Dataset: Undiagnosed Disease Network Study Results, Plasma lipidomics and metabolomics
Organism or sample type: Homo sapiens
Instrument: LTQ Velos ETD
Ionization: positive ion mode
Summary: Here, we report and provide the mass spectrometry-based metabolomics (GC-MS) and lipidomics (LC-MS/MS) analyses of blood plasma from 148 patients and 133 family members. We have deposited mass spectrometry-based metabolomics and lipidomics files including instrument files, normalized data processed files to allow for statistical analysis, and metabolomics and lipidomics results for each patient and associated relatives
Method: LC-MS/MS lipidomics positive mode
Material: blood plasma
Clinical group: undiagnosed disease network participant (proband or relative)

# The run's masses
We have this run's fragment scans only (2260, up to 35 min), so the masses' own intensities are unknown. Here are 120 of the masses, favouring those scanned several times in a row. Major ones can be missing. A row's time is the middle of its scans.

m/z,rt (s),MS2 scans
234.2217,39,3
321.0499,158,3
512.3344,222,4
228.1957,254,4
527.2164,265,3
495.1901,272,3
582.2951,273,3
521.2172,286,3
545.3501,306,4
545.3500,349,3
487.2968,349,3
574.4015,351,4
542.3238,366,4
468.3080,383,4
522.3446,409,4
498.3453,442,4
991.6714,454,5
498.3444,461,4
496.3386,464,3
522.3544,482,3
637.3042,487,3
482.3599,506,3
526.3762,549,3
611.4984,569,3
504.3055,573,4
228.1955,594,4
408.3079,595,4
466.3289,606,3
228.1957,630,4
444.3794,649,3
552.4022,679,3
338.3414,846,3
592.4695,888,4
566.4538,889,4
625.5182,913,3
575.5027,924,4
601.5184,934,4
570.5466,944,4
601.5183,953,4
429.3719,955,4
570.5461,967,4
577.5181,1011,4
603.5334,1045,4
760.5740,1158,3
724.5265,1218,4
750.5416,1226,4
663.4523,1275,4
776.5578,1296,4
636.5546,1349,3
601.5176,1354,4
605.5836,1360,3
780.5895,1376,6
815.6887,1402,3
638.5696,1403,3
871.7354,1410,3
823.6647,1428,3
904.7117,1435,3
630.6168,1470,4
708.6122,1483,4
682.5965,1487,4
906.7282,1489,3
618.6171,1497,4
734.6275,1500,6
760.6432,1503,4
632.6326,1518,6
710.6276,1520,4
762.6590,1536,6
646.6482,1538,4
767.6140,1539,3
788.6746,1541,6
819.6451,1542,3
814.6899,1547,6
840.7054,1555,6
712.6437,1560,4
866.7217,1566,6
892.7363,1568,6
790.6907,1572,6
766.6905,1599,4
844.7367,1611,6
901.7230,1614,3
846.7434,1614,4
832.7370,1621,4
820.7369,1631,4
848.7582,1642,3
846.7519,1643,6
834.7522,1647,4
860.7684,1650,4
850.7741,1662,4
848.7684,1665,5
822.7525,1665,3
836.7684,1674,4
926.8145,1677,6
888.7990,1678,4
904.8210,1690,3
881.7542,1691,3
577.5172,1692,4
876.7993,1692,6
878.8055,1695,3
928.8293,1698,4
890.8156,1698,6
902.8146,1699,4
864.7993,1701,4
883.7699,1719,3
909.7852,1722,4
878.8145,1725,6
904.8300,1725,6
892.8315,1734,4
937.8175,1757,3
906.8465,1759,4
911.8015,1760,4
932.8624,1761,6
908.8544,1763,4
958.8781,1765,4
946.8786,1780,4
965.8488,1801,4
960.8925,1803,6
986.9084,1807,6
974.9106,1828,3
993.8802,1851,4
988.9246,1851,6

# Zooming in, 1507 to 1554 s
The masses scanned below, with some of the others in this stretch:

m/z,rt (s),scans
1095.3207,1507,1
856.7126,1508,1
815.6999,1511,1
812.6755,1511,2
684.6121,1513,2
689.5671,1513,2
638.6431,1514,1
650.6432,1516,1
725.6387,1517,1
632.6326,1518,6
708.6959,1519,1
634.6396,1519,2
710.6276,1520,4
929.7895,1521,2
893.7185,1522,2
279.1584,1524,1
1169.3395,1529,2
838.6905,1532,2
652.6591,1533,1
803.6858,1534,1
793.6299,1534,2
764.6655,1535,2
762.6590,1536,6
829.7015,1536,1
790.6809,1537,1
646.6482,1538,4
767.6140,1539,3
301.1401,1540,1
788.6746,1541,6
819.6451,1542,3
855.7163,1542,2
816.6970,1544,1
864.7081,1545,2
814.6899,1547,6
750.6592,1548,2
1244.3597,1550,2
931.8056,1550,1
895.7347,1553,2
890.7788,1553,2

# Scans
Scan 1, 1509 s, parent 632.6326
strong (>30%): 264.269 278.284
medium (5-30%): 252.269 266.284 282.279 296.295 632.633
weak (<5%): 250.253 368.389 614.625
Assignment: Fragments are those of a ceramide. Mass fits Cer 42:1;O2, C42H83NO3, as [M+H-H2O]+. Sum composition; the individual chains are not resolved.
Peak assignments:
- 252.269 C17H34N+
- 264.269 C18H34N+
- 266.284 C18H36N+
- 278.284 C19H36N+
- 282.279 C18H36NO+
- 296.295 C19H38NO+
- 632.633 C42H82NO2+ precursor

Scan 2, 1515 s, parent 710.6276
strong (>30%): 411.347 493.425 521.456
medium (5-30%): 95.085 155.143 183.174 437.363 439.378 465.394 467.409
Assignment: [M+NH4]+ of TG 40:1, C43H80O6 (rule-based lipid annotation). Only the total of carbons and double bonds is known.
Peak assignments:
- 95.085 C7H11+
- 155.143 C10H19O+
- 183.174 C12H23O+
- 411.347 C25H47O4+
- 437.363 C27H49O4+
- 439.378 C27H51O4+
- 465.394 C29H53O4+
- 467.409 C29H55O4+
- 493.425 C31H57O4+
- 521.456 C33H61O4+

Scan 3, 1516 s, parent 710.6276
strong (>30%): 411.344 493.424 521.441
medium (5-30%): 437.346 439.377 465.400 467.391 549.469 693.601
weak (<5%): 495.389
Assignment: Level 3: TG 40:1 | C43H80O6 | [M+NH4]+. Sum composition; the individual chains are not resolved.
Peak assignments:
- 439.377 C27H51O4+
- 493.424 C31H57O4+
- 693.601 C43H81O6+ (NH3 lost)

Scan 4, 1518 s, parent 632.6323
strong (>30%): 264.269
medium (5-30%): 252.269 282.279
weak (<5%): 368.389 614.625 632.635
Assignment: Composition C42H82NO2+; not identified further. Confidence 1.00. Likely class: Sphingolipids.
Peak assignments:
- 252.269 C17H34N+
- 264.269 C18H34N+
- 282.279 C18H36NO+
- 632.635 C42H82NO2+ precursor

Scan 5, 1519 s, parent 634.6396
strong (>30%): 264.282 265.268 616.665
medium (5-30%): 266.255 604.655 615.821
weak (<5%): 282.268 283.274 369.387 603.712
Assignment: Best ion formula, uncertain: C42H82NO2+. The selected precursor is its M+2 isotope peak.

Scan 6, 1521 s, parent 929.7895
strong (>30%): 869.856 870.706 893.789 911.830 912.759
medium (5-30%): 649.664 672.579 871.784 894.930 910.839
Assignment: Best ion formula, uncertain: C57H105N2O7+. Another ion of the same compound would help confirm this.

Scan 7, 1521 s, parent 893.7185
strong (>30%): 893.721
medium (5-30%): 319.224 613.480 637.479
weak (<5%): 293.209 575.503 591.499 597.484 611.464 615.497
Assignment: Best ion formula, uncertain: C55H98NaO7+.
Peak assignments:
- 293.209 C16H30NaO3+
- 319.224 C18H32NaO3+
- 591.499 C37H67O5+
- 597.484 C37H66NaO4+
- 637.479 C39H66NaO5+
- 893.721 C55H98NaO7+ precursor

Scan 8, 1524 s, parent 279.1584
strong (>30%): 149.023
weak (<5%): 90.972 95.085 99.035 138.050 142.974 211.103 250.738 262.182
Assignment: Likely formula C16H22O4 ([M+H]+, ion C16H23O4+). Confidence 0.96.
Peak assignments:
- 149.023 C8H5O3+

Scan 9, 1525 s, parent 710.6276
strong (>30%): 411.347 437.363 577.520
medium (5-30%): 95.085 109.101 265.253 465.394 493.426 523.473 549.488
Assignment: Lipid: TG 40:1 (C43H80O6, [M+NH4]+). Only the total of carbons and double bonds is known.
Peak assignments:
- 95.085 C7H11+
- 109.101 C8H13+
- 265.253 C18H33O+
- 411.347 C25H47O4+
- 437.363 C27H49O4+
- 465.394 C29H53O4+
- 493.426 C31H57O4+
- 523.473 C33H63O4+
- 549.488 C35H65O4+
- 577.520 C37H69O4+

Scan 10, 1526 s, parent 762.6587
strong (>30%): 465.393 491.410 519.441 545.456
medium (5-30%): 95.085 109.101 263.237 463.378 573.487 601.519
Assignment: [M+NH4]+ of TG 44:3, C47H84O6 (rule-based lipid annotation). Sum composition; the individual chains are not resolved.
Peak assignments:
- 95.085 C7H11+
- 109.101 C8H13+
- 263.237 C18H31O+
- 463.378 C29H51O4+
- 465.393 C29H53O4+
- 491.410 C31H55O4+
- 519.441 C33H59O4+
- 545.456 C35H61O4+
- 573.487 C37H65O4+
- 601.519 C39H69O4+

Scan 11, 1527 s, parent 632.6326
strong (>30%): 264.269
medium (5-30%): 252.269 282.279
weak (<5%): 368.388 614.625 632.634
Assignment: Cer 18:1;O2/24:0, C42H83NO3, [M+H-H2O]+; ceramide by its class-specific fragments.
Peak assignments:
- 252.269 C17H34N+
- 264.269 C18H34N+
- 282.279 C18H36NO+
- 632.634 C42H82NO2+ precursor

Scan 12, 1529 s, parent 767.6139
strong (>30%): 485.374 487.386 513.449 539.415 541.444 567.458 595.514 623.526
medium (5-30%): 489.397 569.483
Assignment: Comes out with scan 10, and the two masses fit one molecule, C47H84O6, as [M+NH4]+ there and [M+Na]+ here. The ion is then C47H84NaO6+.

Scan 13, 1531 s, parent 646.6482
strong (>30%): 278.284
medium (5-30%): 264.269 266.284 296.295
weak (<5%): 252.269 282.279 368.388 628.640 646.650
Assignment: Composition C43H84NO2+; not identified further. Confidence 0.99.
Peak assignments:
- 264.269 C18H34N+
- 266.284 C18H36N+
- 278.284 C19H36N+
- 296.295 C19H38NO+
- 646.650 C43H84NO2+ precursor

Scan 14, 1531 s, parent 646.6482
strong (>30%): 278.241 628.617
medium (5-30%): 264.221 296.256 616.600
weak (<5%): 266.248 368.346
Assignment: Likely formula C43H85NO3 ([M+H-H2O]+, ion C43H84NO2+). This scan alone may not settle the call. Confidence 0.92.
Peak assignments:
- 616.600 C41H78NO2+ (C2H6 lost)
- 628.617 C43H80O2+•

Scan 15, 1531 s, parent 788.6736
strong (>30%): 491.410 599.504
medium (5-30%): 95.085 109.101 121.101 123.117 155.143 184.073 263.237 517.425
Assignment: [M+NH4]+ of TG 46:4, C49H86O6 (rule-based lipid annotation).
Peak assignments:
- 95.085 C7H11+
- 109.101 C8H13+
- 121.101 C9H13+
- 123.117 C9H15+
- 155.143 C10H19O+
- 263.237 C18H31O+
- 491.410 C31H55O4+
- 517.425 C33H57O4+
- 599.504 C39H67O4+

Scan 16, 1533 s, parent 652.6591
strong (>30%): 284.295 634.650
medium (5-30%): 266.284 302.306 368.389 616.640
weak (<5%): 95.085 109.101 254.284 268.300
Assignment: Lipid Cer 42:0;O2 (C42H85NO3, [M+H]+), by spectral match. Only the total of carbons and double bonds is known.
Peak assignments:
- 95.085 C7H11+
- 109.101 C8H13+
- 254.284 C17H36N+
- 266.284 C18H36N+
- 268.300 C18H38N+
- 284.295 C18H38NO+
- 302.306 C18H40NO2+
- 368.389 C24H50NO+
- 616.640 C42H82NO+ (2 H2O lost)
- 634.650 C42H84NO2+ (H2O lost)

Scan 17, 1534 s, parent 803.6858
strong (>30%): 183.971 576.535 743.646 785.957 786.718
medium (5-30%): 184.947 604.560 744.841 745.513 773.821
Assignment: Best ion formula, uncertain: C49H91N2O6+. Another ion of the same compound would help confirm this.

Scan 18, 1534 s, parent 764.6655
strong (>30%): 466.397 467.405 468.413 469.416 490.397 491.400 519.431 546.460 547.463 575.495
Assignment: Best ion formula, uncertain: C47H88NO6+. The selected precursor is its M+2 isotope peak.

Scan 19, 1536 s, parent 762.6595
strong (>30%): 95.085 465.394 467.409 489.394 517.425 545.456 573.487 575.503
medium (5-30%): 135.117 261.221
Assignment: [M+NH4]+ of TG 44:3, C47H84O6 (rule-based lipid annotation). Only the total of carbons and double bonds is known.
Peak assignments:
- 95.085 C7H11+
- 135.117 C10H15+
- 261.221 C18H29O+
- 465.394 C29H53O4+
- 467.409 C29H55O4+
- 489.394 C31H53O4+
- 517.425 C33H57O4+
- 545.456 C35H61O4+
- 573.487 C37H65O4+
- 575.503 C37H67O4+

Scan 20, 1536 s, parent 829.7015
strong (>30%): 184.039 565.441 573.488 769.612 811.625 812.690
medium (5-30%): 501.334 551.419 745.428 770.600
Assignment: Best ion formula, uncertain: C51H93N2O6+. Another ion of the same compound would help confirm this.

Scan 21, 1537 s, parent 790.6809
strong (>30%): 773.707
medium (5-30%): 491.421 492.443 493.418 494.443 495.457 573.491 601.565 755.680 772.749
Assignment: Best ion formula, uncertain: C49H90NO6+. The selected precursor is its M+2 isotope peak.

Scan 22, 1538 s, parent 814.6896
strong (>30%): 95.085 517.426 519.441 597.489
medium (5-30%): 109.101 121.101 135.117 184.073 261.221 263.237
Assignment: Level 3: TG 48:5 | C51H88O6 | [M+NH4]+. Only the total of carbons and double bonds is known.
Peak assignments:
- 95.085 C7H11+
- 109.101 C8H13+
- 121.101 C9H13+
- 135.117 C10H15+
- 261.221 C18H29O+
- 263.237 C18H31O+
- 517.426 C33H57O4+
- 519.441 C33H59O4+
- 597.489 C39H65O4+

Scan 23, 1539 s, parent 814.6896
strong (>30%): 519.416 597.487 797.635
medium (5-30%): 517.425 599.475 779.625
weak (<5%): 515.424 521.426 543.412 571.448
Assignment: Best ion formula, uncertain: C51H92NO6+. Some main peaks are unassigned, so the spectrum may be mixed.

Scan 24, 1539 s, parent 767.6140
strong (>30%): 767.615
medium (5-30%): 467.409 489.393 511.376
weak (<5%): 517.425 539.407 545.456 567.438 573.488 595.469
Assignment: This mass peaks at the same time as that of scan 10, and the two masses fit one molecule, C47H84O6, as [M+NH4]+ there and [M+Na]+ here. That would make the ion C47H84NaO6+.
Peak assignments:
- 467.409 C29H55O4+
- 511.376 C31H52NaO4+
- 517.425 C33H57O4+
- 539.407 C33H56NaO4+
- 567.438 C35H60NaO4+
- 573.488 C37H65O4+
- 595.469 C37H64NaO4+
- 767.615 C47H84NaO6+ precursor

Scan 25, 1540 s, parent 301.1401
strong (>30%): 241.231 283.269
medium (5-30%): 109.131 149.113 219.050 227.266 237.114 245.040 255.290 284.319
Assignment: Best ion formula, uncertain: C16H22NaO4+. This scan alone may not settle the call.

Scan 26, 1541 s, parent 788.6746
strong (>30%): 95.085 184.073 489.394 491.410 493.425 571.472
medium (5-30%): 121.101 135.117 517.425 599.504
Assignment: triacylglycerol; TG 46:4; C49H86O6; [M+NH4]+. Sum composition; the individual chains are not resolved.
Peak assignments:
- 95.085 C7H11+
- 121.101 C9H13+
- 135.117 C10H15+
- 489.394 C31H53O4+
- 491.410 C31H55O4+
- 493.425 C31H57O4+
- 517.425 C33H57O4+
- 571.472 C37H63O4+
- 599.504 C39H67O4+

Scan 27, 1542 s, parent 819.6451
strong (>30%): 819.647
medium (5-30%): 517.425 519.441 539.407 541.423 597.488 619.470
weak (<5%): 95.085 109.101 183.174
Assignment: Comes out with scan 22, and together they fit one molecule, C51H88O6, as [M+NH4]+ there and [M+Na]+ here. That would make the ion C51H88NaO6+.
Peak assignments:
- 95.085 C7H11+
- 109.101 C8H13+
- 183.174 C12H23O+
- 517.425 C33H57O4+
- 519.441 C33H59O4+
- 597.488 C39H65O4+
- 619.470 C39H64NaO4+
- 819.647 C51H88NaO6+ precursor

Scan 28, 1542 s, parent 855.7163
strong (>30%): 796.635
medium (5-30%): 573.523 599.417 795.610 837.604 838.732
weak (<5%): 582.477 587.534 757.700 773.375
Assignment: Best ion formula, uncertain: C53H95N2O6+. Another ion of the same compound would help confirm this.

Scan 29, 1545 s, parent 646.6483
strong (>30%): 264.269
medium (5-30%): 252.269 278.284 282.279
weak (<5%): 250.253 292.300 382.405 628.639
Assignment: Level 3: Cer 18:1;O2/25:0 | C43H85NO3 | [M+H-H2O]+. Double-bond positions are not determined.
Peak assignments:
- 252.269 C17H34N+
- 264.269 C18H34N+
- 278.284 C19H36N+
- 282.279 C18H36NO+
- 292.300 C20H38N+

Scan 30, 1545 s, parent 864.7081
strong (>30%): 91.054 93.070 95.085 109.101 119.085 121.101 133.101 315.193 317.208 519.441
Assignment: Level 3: TG 52:8 | C55H90O6 | [M+NH4]+. Only the total of carbons and double bonds is known.
Peak assignments:
- 91.054 C7H7+
- 93.070 C7H9+
- 95.085 C7H11+
- 109.101 C8H13+
- 119.085 C9H11+
- 121.101 C9H13+
- 133.101 C10H13+
- 519.441 C33H59O4+

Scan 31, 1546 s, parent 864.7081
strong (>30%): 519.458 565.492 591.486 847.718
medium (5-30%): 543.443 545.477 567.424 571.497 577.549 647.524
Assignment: Best ion formula, uncertain: C55H94NO6+. This scan alone may not settle the call.

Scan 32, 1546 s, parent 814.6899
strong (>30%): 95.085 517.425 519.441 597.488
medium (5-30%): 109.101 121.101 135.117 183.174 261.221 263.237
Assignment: Level 3: TG 48:5 | C51H88O6 | [M+NH4]+. Sum composition; the individual chains are not resolved.
Peak assignments:
- 95.085 C7H11+
- 109.101 C8H13+
- 121.101 C9H13+
- 135.117 C10H15+
- 183.174 C12H23O+
- 261.221 C18H29O+
- 263.237 C18H31O+
- 517.425 C33H57O4+
- 519.441 C33H59O4+
- 597.488 C39H65O4+

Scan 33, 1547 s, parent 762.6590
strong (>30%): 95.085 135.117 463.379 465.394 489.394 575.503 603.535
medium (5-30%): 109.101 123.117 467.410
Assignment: Level 3: TG 44:3 | C47H84O6 | [M+NH4]+. Sum composition; the individual chains are not resolved.
Peak assignments:
- 95.085 C7H11+
- 109.101 C8H13+
- 123.117 C9H15+
- 135.117 C10H15+
- 463.379 C29H51O4+
- 465.394 C29H53O4+
- 467.410 C29H55O4+
- 489.394 C31H53O4+
- 575.503 C37H67O4+
- 603.535 C39H71O4+

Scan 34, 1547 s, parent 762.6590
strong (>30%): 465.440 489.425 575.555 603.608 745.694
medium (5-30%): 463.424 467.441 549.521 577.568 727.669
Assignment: Composition C47H88NO6+; not identified further. This scan alone may not settle the call. Some main peaks are unassigned, so the spectrum may be mixed.

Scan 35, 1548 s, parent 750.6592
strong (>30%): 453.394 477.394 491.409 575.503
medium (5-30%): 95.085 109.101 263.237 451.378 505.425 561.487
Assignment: Lipid: TG 43:2 (C46H84O6, [M+NH4]+). Only the total of carbons and double bonds is known.
Peak assignments:
- 95.085 C7H11+
- 109.101 C8H13+
- 263.237 C18H31O+
- 451.378 C28H51O4+
- 453.394 C28H53O4+
- 477.394 C30H53O4+
- 491.409 C31H55O4+
- 505.425 C32H57O4+
- 561.487 C36H65O4+
- 575.503 C37H67O4+

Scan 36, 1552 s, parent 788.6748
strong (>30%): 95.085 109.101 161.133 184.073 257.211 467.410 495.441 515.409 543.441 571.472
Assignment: Level 3: TG 46:4 | C49H86O6 | [M+NH4]+.
Peak assignments:
- 95.085 C7H11+
- 109.101 C8H13+
- 161.133 C12H17+
- 257.211 C15H29O3+
- 467.410 C29H55O4+
- 495.441 C31H59O4+
- 515.409 C33H55O4+
- 543.441 C35H59O4+
- 571.472 C37H63O4+

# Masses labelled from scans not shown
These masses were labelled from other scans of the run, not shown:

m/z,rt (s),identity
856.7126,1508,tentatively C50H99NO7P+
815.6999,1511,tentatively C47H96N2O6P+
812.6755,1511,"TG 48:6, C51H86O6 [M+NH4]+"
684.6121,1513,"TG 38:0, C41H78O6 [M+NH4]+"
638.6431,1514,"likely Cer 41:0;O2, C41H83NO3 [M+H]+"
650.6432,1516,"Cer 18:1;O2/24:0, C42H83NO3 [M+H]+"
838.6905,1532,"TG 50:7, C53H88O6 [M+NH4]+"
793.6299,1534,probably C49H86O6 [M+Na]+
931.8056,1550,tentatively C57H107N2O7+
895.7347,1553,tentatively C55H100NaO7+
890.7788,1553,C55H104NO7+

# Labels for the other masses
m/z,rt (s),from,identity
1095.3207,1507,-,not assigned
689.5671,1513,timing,probably [M+Na]+ of the molecule that gives 684.6121 (TG 38:0)
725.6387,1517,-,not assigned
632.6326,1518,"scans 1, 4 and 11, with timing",probably [M+H-H2O]+ of the molecule that gives 650.6432 (Cer 18:1;O2/24:0)
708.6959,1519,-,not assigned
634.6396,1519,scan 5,perhaps an isotope peak of C42H82NO2+
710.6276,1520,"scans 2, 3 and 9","TG 40:1, C43H80O6 [M+NH4]+"
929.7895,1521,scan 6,tentatively C57H105N2O7+
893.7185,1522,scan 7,tentatively C55H98NaO7+
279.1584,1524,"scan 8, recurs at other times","probably C16H22O4 [M+H]+ (perhaps background, or a peak's tail)"
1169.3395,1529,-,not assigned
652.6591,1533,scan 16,"putatively Cer 42:0;O2, C42H85NO3 [M+H]+"
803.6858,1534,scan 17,tentatively C49H91N2O6+
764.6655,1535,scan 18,perhaps an isotope peak of C47H88NO6+
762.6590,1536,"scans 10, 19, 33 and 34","TG 44:3, C47H84O6 [M+NH4]+"
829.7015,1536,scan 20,tentatively C51H93N2O6+
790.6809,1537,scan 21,perhaps an isotope peak of C49H90NO6+
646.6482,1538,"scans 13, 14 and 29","Cer 18:1;O2/25:0, C43H85NO3 [M+H-H2O]+"
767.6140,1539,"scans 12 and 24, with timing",probably [M+Na]+ of the molecule that gives 762.6590 (TG 44:3)
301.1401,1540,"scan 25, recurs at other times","tentatively C16H22NaO4+ (perhaps background, or a peak's tail)"
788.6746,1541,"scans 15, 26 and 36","TG 46:4, C49H86O6 [M+NH4]+"
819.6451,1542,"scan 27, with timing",probably [M+Na]+ of the molecule that gives 814.6899 (TG 48:5)
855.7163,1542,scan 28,tentatively C53H95N2O6+
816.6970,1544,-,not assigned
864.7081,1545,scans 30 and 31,"TG 52:8, C55H90O6 [M+NH4]+"
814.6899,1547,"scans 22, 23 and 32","TG 48:5, C51H88O6 [M+NH4]+"
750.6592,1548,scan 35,"TG 43:2, C46H84O6 [M+NH4]+"
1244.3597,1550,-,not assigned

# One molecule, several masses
- At 1513 s, 2 masses probably come from one molecule, TG 38:0 (C41H78O6): 684.6121 [M+NH4]+ and 689.5671 [M+Na]+.
- At 1516 s, 2 masses probably come from one molecule, Cer 18:1;O2/24:0 (C42H83NO3): 650.6432 [M+H]+ and 632.6326 [M+H-H2O]+.
- At 1536 s, 2 masses probably come from one molecule, TG 44:3 (C47H84O6): 762.6590 [M+NH4]+ and 767.6140 [M+Na]+.
- At 1547 s, 2 masses probably come from one molecule, TG 48:5 (C51H88O6): 814.6899 [M+NH4]+ and 819.6451 [M+Na]+.